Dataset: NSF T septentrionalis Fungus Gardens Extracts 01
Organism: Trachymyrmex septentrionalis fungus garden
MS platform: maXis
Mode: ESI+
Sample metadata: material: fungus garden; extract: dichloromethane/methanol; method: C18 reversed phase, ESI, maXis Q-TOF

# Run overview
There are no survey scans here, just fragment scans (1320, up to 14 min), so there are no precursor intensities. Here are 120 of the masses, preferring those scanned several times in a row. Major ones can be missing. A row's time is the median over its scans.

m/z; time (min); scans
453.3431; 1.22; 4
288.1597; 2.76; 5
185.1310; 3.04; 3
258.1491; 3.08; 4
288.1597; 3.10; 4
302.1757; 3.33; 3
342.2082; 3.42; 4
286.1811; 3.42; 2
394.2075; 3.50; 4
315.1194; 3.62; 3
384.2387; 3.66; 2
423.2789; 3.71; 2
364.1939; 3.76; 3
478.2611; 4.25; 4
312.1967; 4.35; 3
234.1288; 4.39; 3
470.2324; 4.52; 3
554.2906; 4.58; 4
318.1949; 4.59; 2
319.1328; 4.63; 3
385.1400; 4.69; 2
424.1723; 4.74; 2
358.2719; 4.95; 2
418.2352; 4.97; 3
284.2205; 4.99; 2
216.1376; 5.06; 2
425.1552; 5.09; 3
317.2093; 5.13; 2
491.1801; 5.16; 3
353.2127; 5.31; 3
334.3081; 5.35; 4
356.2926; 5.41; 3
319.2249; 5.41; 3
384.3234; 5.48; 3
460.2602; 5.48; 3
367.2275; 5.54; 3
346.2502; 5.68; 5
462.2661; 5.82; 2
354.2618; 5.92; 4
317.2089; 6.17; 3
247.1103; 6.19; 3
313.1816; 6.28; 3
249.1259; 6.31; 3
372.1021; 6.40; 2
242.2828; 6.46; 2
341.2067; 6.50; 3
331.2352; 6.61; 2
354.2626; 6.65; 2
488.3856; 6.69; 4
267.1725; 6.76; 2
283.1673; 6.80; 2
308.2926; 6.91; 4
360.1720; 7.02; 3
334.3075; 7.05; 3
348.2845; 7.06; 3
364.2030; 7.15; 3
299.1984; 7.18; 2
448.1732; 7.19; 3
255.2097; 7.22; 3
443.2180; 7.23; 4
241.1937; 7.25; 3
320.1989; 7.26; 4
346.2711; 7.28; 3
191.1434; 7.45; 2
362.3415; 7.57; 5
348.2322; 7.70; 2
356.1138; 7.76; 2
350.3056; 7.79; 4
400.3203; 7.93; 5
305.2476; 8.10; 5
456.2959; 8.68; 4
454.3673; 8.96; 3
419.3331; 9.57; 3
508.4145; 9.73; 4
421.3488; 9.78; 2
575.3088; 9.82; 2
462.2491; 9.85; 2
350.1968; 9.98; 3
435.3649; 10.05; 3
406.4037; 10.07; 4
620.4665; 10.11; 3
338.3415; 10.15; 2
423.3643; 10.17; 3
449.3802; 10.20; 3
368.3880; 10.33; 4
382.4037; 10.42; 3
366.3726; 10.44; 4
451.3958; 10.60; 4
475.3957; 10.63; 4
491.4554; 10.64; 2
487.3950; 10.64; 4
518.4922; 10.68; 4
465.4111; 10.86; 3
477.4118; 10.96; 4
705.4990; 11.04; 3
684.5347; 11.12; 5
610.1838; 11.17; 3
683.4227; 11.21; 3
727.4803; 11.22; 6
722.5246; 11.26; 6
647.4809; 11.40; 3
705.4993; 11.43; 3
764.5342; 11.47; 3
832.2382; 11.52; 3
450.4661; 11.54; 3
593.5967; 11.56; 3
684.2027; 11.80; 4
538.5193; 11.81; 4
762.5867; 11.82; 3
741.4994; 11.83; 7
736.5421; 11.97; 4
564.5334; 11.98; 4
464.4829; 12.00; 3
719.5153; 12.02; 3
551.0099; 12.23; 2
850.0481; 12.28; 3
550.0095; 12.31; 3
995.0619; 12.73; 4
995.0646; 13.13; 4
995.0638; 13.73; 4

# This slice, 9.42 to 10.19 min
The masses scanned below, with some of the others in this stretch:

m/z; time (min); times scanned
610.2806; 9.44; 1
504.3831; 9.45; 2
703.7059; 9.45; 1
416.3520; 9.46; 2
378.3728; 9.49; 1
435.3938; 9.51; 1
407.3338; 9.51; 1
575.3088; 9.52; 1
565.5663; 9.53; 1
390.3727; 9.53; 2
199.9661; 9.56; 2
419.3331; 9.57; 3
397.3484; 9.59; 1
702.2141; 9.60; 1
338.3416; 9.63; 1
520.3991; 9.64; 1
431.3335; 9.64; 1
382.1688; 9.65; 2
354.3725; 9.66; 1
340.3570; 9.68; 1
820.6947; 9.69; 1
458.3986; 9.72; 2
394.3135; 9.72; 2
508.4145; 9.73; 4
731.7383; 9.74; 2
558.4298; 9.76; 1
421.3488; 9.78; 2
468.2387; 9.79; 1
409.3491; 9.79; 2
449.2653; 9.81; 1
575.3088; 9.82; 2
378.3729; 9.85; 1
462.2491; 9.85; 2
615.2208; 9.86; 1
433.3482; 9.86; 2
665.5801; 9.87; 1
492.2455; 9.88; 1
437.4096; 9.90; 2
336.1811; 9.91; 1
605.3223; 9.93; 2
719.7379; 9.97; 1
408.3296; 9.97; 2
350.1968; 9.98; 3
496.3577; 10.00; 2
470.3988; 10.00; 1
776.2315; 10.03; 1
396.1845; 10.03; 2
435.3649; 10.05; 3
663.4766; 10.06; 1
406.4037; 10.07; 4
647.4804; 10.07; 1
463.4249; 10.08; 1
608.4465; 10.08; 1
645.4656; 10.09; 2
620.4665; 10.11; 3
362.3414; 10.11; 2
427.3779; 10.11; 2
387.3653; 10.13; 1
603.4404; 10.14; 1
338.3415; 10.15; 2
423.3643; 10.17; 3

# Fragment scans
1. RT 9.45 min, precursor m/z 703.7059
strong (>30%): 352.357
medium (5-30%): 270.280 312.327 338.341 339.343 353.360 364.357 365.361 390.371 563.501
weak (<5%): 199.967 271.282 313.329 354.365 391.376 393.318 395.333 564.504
Possibly a dimer of the ion at 352.357. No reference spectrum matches. Formula candidates: C46H91N2O2+, score 0.43.

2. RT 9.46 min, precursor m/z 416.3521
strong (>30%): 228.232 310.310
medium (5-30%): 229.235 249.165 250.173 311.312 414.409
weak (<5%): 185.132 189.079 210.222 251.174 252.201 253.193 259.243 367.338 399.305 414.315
Best ion formula, uncertain: C27H46NO2+.
Peak formulas, by exact mass:
228.232 C14H30NO+
310.310 C20H40NO+

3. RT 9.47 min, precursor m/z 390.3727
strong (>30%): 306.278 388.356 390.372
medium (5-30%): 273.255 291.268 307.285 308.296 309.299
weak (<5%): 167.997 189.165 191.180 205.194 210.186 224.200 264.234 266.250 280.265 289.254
C26H48NO+; most likely C26H47NO as [M+H]+. No structure assigned.

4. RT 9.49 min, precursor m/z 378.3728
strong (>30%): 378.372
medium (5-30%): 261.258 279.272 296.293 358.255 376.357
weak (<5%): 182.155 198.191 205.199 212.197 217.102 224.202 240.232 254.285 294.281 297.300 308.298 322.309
C25H48NO+; most likely C25H47NO as [M+H]+. No structure assigned.

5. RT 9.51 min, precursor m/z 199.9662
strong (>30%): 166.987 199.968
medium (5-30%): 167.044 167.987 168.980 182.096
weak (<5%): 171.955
Best ion formula, uncertain: C7H6NS3+. A better scan would help confirm this.

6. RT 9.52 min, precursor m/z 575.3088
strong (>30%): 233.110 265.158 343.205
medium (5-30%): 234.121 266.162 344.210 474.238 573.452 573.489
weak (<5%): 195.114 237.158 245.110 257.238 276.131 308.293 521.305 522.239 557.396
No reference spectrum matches. Formula candidates: C32H44N2NaO6+, score 0.08.

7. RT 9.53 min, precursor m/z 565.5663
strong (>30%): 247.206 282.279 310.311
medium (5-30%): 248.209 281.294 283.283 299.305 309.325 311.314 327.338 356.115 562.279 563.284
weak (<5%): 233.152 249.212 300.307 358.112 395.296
[M+H]+ of C36H72N2O2; probably N-[2-(hexadecanoylamino)ethyl]octadecanamide, CCCCCCCCCCCCCCCCCC(=O)NCCNC(=O)CCCCCCCCCCCCCCC or a near isomer. Class: Fatty Acyls.
Peak formulas, by exact mass:
247.206 C17H27O+
281.294 C18H37N2+
282.279 C18H36NO+
299.305 C18H39N2O+
309.325 C20H41N2+
310.311 C20H40NO+
327.338 C20H43N2O+

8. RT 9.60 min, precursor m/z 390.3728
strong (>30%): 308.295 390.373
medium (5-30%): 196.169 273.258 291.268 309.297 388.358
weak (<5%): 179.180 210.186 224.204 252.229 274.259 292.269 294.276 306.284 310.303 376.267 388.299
C26H48NO+; most likely C26H47NO as [M+H]+. No structure assigned.
Peak formulas, by exact mass:
196.169 C12H22NO+
273.258 C20H33+
291.268 C20H35O+
308.295 C20H38NO+
390.373 C26H48NO+ (precursor)

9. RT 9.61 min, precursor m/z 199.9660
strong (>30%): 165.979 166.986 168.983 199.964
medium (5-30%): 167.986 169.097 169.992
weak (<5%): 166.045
C7H6NS3+; most likely C7H5NS3 as [M+H]+. No structure assigned. A better scan would help confirm this.
Possible structures for C7H5NS3 [M+H]+ (probability):
2-(disulfanyl)-1,3-benzothiazole, SSc1nc2ccccc2s1 (0.21)
other (0.79)
Peak formulas, by exact mass:
166.986 C7H5NS2+•
199.964 C7H6NS3+ (precursor)

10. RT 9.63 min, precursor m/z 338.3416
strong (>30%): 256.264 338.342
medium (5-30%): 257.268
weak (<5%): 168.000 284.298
[M+H]+ of C22H43NO; a weak lead is N-cyclohexylhexadecanamide, CCCCCCCCCCCCCCCC(=O)NC1CCCCC1 or something close to it. A better scan would help confirm this.
Peak formulas, by exact mass:
256.264 C16H34NO+
338.342 C22H44NO+ (precursor)

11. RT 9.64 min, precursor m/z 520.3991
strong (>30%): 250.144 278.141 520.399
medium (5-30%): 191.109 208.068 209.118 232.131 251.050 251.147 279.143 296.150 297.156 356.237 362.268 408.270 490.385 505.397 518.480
Best ion formula, uncertain: C31H54NO5+.
Peak formulas, by exact mass:
250.144 C14H20NO3+
296.150 C15H22NO5+
362.268 C22H36NO3+
520.399 C31H54NO5+ (precursor)

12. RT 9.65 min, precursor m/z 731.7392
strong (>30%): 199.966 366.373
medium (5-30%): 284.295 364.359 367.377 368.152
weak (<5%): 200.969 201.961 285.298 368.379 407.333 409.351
[2M+H]+ of C24H47NO; a weak lead is N-cyclohexyloctadecanamide, CCCCCCCCCCCCCCCCCC(=O)NC1CCCCC1 or something close to it. This ion alone may not settle the call.
Peak formulas, by exact mass:
284.295 C18H38NO+
366.373 C24H48NO+

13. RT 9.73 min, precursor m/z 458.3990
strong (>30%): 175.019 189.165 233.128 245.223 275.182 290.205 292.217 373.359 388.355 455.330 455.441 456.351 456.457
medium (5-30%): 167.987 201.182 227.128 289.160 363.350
Best ion formula, uncertain: C30H52NO2+. A better scan would help confirm this. Some main peaks are unassigned, so the spectrum may be mixed.

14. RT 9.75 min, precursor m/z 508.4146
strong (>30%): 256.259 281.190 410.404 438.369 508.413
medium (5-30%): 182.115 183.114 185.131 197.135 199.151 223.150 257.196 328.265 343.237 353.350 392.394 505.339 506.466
Best ion formula, uncertain: C34H54NO2+. Some main peaks are unassigned, so the spectrum may be mixed.

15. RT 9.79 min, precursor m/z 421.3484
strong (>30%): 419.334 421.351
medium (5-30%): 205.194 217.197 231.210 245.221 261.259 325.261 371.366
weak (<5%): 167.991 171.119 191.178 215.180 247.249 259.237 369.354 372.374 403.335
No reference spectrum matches. Formula candidates: C27H49OS+, score 0.29.

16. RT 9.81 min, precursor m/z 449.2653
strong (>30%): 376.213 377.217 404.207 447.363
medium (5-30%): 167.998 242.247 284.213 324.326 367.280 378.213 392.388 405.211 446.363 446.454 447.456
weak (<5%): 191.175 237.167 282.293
Best ion formula, uncertain: C25H33N6O2+.

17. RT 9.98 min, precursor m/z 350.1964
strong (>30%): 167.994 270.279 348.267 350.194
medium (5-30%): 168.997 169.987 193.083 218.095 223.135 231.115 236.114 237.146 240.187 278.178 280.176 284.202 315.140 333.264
Best ion formula, uncertain: C20H32NS2+. A better scan would help confirm this.

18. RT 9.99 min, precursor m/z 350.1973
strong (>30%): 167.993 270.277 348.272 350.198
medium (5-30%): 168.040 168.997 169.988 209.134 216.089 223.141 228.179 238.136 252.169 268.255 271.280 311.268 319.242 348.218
Best ion formula, uncertain: C20H32NS2+. A better scan would help confirm this.

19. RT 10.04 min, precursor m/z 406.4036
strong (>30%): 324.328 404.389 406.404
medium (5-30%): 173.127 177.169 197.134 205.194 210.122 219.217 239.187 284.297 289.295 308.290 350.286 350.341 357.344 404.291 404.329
Best ion formula, uncertain: C27H52NO+.

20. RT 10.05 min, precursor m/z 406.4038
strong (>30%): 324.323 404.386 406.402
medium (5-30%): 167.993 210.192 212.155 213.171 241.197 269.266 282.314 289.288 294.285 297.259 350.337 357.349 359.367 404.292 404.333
Best ion formula, uncertain: C27H52NO+. A better scan would help confirm this.

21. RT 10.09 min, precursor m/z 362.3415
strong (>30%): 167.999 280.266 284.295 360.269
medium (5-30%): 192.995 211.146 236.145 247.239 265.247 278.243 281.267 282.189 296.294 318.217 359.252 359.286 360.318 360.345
Best ion formula, uncertain: C24H44NO+. Some main peaks are unassigned, so the spectrum may be mixed.

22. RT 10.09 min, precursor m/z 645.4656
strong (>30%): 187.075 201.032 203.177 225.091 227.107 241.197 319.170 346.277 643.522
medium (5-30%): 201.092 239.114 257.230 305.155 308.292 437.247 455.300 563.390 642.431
Best ion formula, uncertain: C37H66NaO7+. This ion alone may not settle the call.

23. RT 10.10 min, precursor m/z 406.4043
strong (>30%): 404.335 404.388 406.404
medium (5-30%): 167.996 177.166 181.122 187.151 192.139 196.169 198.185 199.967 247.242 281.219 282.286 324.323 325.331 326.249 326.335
Best ion formula, uncertain: C27H52NO+.

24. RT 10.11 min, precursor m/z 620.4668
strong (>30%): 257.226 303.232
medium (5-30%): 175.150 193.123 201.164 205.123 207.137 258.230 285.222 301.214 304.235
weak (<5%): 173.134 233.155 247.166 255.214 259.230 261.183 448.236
Best ion formula, uncertain: C40H62NO4+. A better scan would help confirm this.
Peak formulas, by exact mass:
193.123 C12H17O2+
201.164 C15H21+
205.123 C13H17O2+
257.226 C19H29+
303.232 C20H31O2+

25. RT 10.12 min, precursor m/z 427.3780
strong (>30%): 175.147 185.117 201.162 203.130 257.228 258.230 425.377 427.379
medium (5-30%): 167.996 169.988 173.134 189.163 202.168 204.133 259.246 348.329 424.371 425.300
Best ion formula, uncertain: C26H51O4+. A better scan would help confirm this. Some main peaks are unassigned, so the spectrum may be mixed.

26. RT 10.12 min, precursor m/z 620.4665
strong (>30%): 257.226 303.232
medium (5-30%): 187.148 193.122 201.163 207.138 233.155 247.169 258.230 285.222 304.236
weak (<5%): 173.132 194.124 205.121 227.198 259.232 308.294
C40H62NO4+; most likely C40H58O4 as [M+NH4]+. No structure assigned.
Peak formulas, by exact mass:
187.148 C14H19+
193.122 C12H17O2+
201.163 C15H21+
207.138 C13H19O2+
247.169 C16H23O2+
257.226 C19H29+
285.222 C20H29O+
303.232 C20H31O2+

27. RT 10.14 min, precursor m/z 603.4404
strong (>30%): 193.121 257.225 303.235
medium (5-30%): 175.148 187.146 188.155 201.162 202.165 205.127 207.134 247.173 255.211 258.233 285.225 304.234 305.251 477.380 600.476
Elutes with scan 26, and the two masses fit one molecule, C40H58O4, as [M+NH4]+ there and [M+H]+ here. The ion is then C40H59O4+.

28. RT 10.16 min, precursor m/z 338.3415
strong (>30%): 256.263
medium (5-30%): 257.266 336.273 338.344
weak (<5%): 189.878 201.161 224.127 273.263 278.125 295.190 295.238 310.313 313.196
Best ion formula, uncertain: C22H44NO+.
Possible structures for C22H43NO [M+H]+ (probability):
N-cyclohexylhexadecanamide, CCCCCCCCCCCCCCCC(=O)NC1CCCCC1 (0.28)
other (0.72)
Peak formulas, by exact mass:
256.263 C16H34NO+
338.344 C22H44NO+ (precursor)

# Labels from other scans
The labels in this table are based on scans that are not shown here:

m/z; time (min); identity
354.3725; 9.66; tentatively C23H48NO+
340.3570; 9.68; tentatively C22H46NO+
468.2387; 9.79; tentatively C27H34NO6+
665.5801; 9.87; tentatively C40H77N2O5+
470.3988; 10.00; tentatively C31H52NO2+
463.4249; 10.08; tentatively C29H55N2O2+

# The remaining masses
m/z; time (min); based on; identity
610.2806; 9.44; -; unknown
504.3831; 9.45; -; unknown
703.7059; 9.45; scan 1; unknown
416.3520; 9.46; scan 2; tentatively C27H46NO2+
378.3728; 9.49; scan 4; probably C25H47NO [M+H]+
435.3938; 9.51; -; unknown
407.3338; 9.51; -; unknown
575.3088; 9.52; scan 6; unknown
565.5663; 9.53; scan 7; likely N-[2-(hexadecanoylamino)ethyl]octadecanamide or an isomer, C36H72N2O2 [M+H]+, usually a lab contaminant
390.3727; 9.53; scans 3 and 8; probably C26H47NO [M+H]+
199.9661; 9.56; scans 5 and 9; probably C7H5NS3 [M+H]+
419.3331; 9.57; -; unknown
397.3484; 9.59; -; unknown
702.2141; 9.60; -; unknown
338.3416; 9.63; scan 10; tentatively N-cyclohexylhexadecanamide or an isomer, C22H43NO [M+H]+, usually a lab contaminant
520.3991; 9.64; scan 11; tentatively C31H54NO5+
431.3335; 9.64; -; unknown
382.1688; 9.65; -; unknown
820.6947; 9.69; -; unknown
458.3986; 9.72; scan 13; tentatively C30H52NO2+ (the spectrum may be mixed)
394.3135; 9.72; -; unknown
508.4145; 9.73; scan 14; tentatively C34H54NO2+ (the spectrum may be mixed)
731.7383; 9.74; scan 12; tentatively N-cyclohexyloctadecanamide or an isomer, C24H47NO [2M+H]+, usually a lab contaminant
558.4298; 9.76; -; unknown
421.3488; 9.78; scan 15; unknown
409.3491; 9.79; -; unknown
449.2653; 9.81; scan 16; tentatively C25H33N6O2+
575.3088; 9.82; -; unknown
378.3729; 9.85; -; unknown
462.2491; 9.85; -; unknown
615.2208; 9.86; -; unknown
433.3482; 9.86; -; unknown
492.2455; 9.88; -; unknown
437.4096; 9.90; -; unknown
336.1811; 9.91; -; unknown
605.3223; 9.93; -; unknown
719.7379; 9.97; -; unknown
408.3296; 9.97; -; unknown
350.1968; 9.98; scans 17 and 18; tentatively C20H32NS2+
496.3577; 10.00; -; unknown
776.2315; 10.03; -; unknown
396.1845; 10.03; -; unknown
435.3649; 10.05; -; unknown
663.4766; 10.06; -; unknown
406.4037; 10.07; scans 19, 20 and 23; tentatively C27H52NO+
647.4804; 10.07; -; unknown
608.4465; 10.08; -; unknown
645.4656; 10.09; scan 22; tentatively C37H66NaO7+
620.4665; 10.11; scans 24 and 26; probably C40H58O4 [M+NH4]+
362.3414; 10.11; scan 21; tentatively C24H44NO+ (the spectrum may be mixed)
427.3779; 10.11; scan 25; tentatively C26H51O4+ (the spectrum may be mixed)
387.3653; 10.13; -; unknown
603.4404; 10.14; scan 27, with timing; probably [M+H]+ of the molecule that gives 620.4665 (C40H58O4)
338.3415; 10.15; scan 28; tentatively C22H44NO+
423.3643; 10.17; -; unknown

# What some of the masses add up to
- At 10.11 min, 2 masses probably come from one molecule, C40H58O4: 620.4665 [M+NH4]+ and 603.4404 [M+H]+.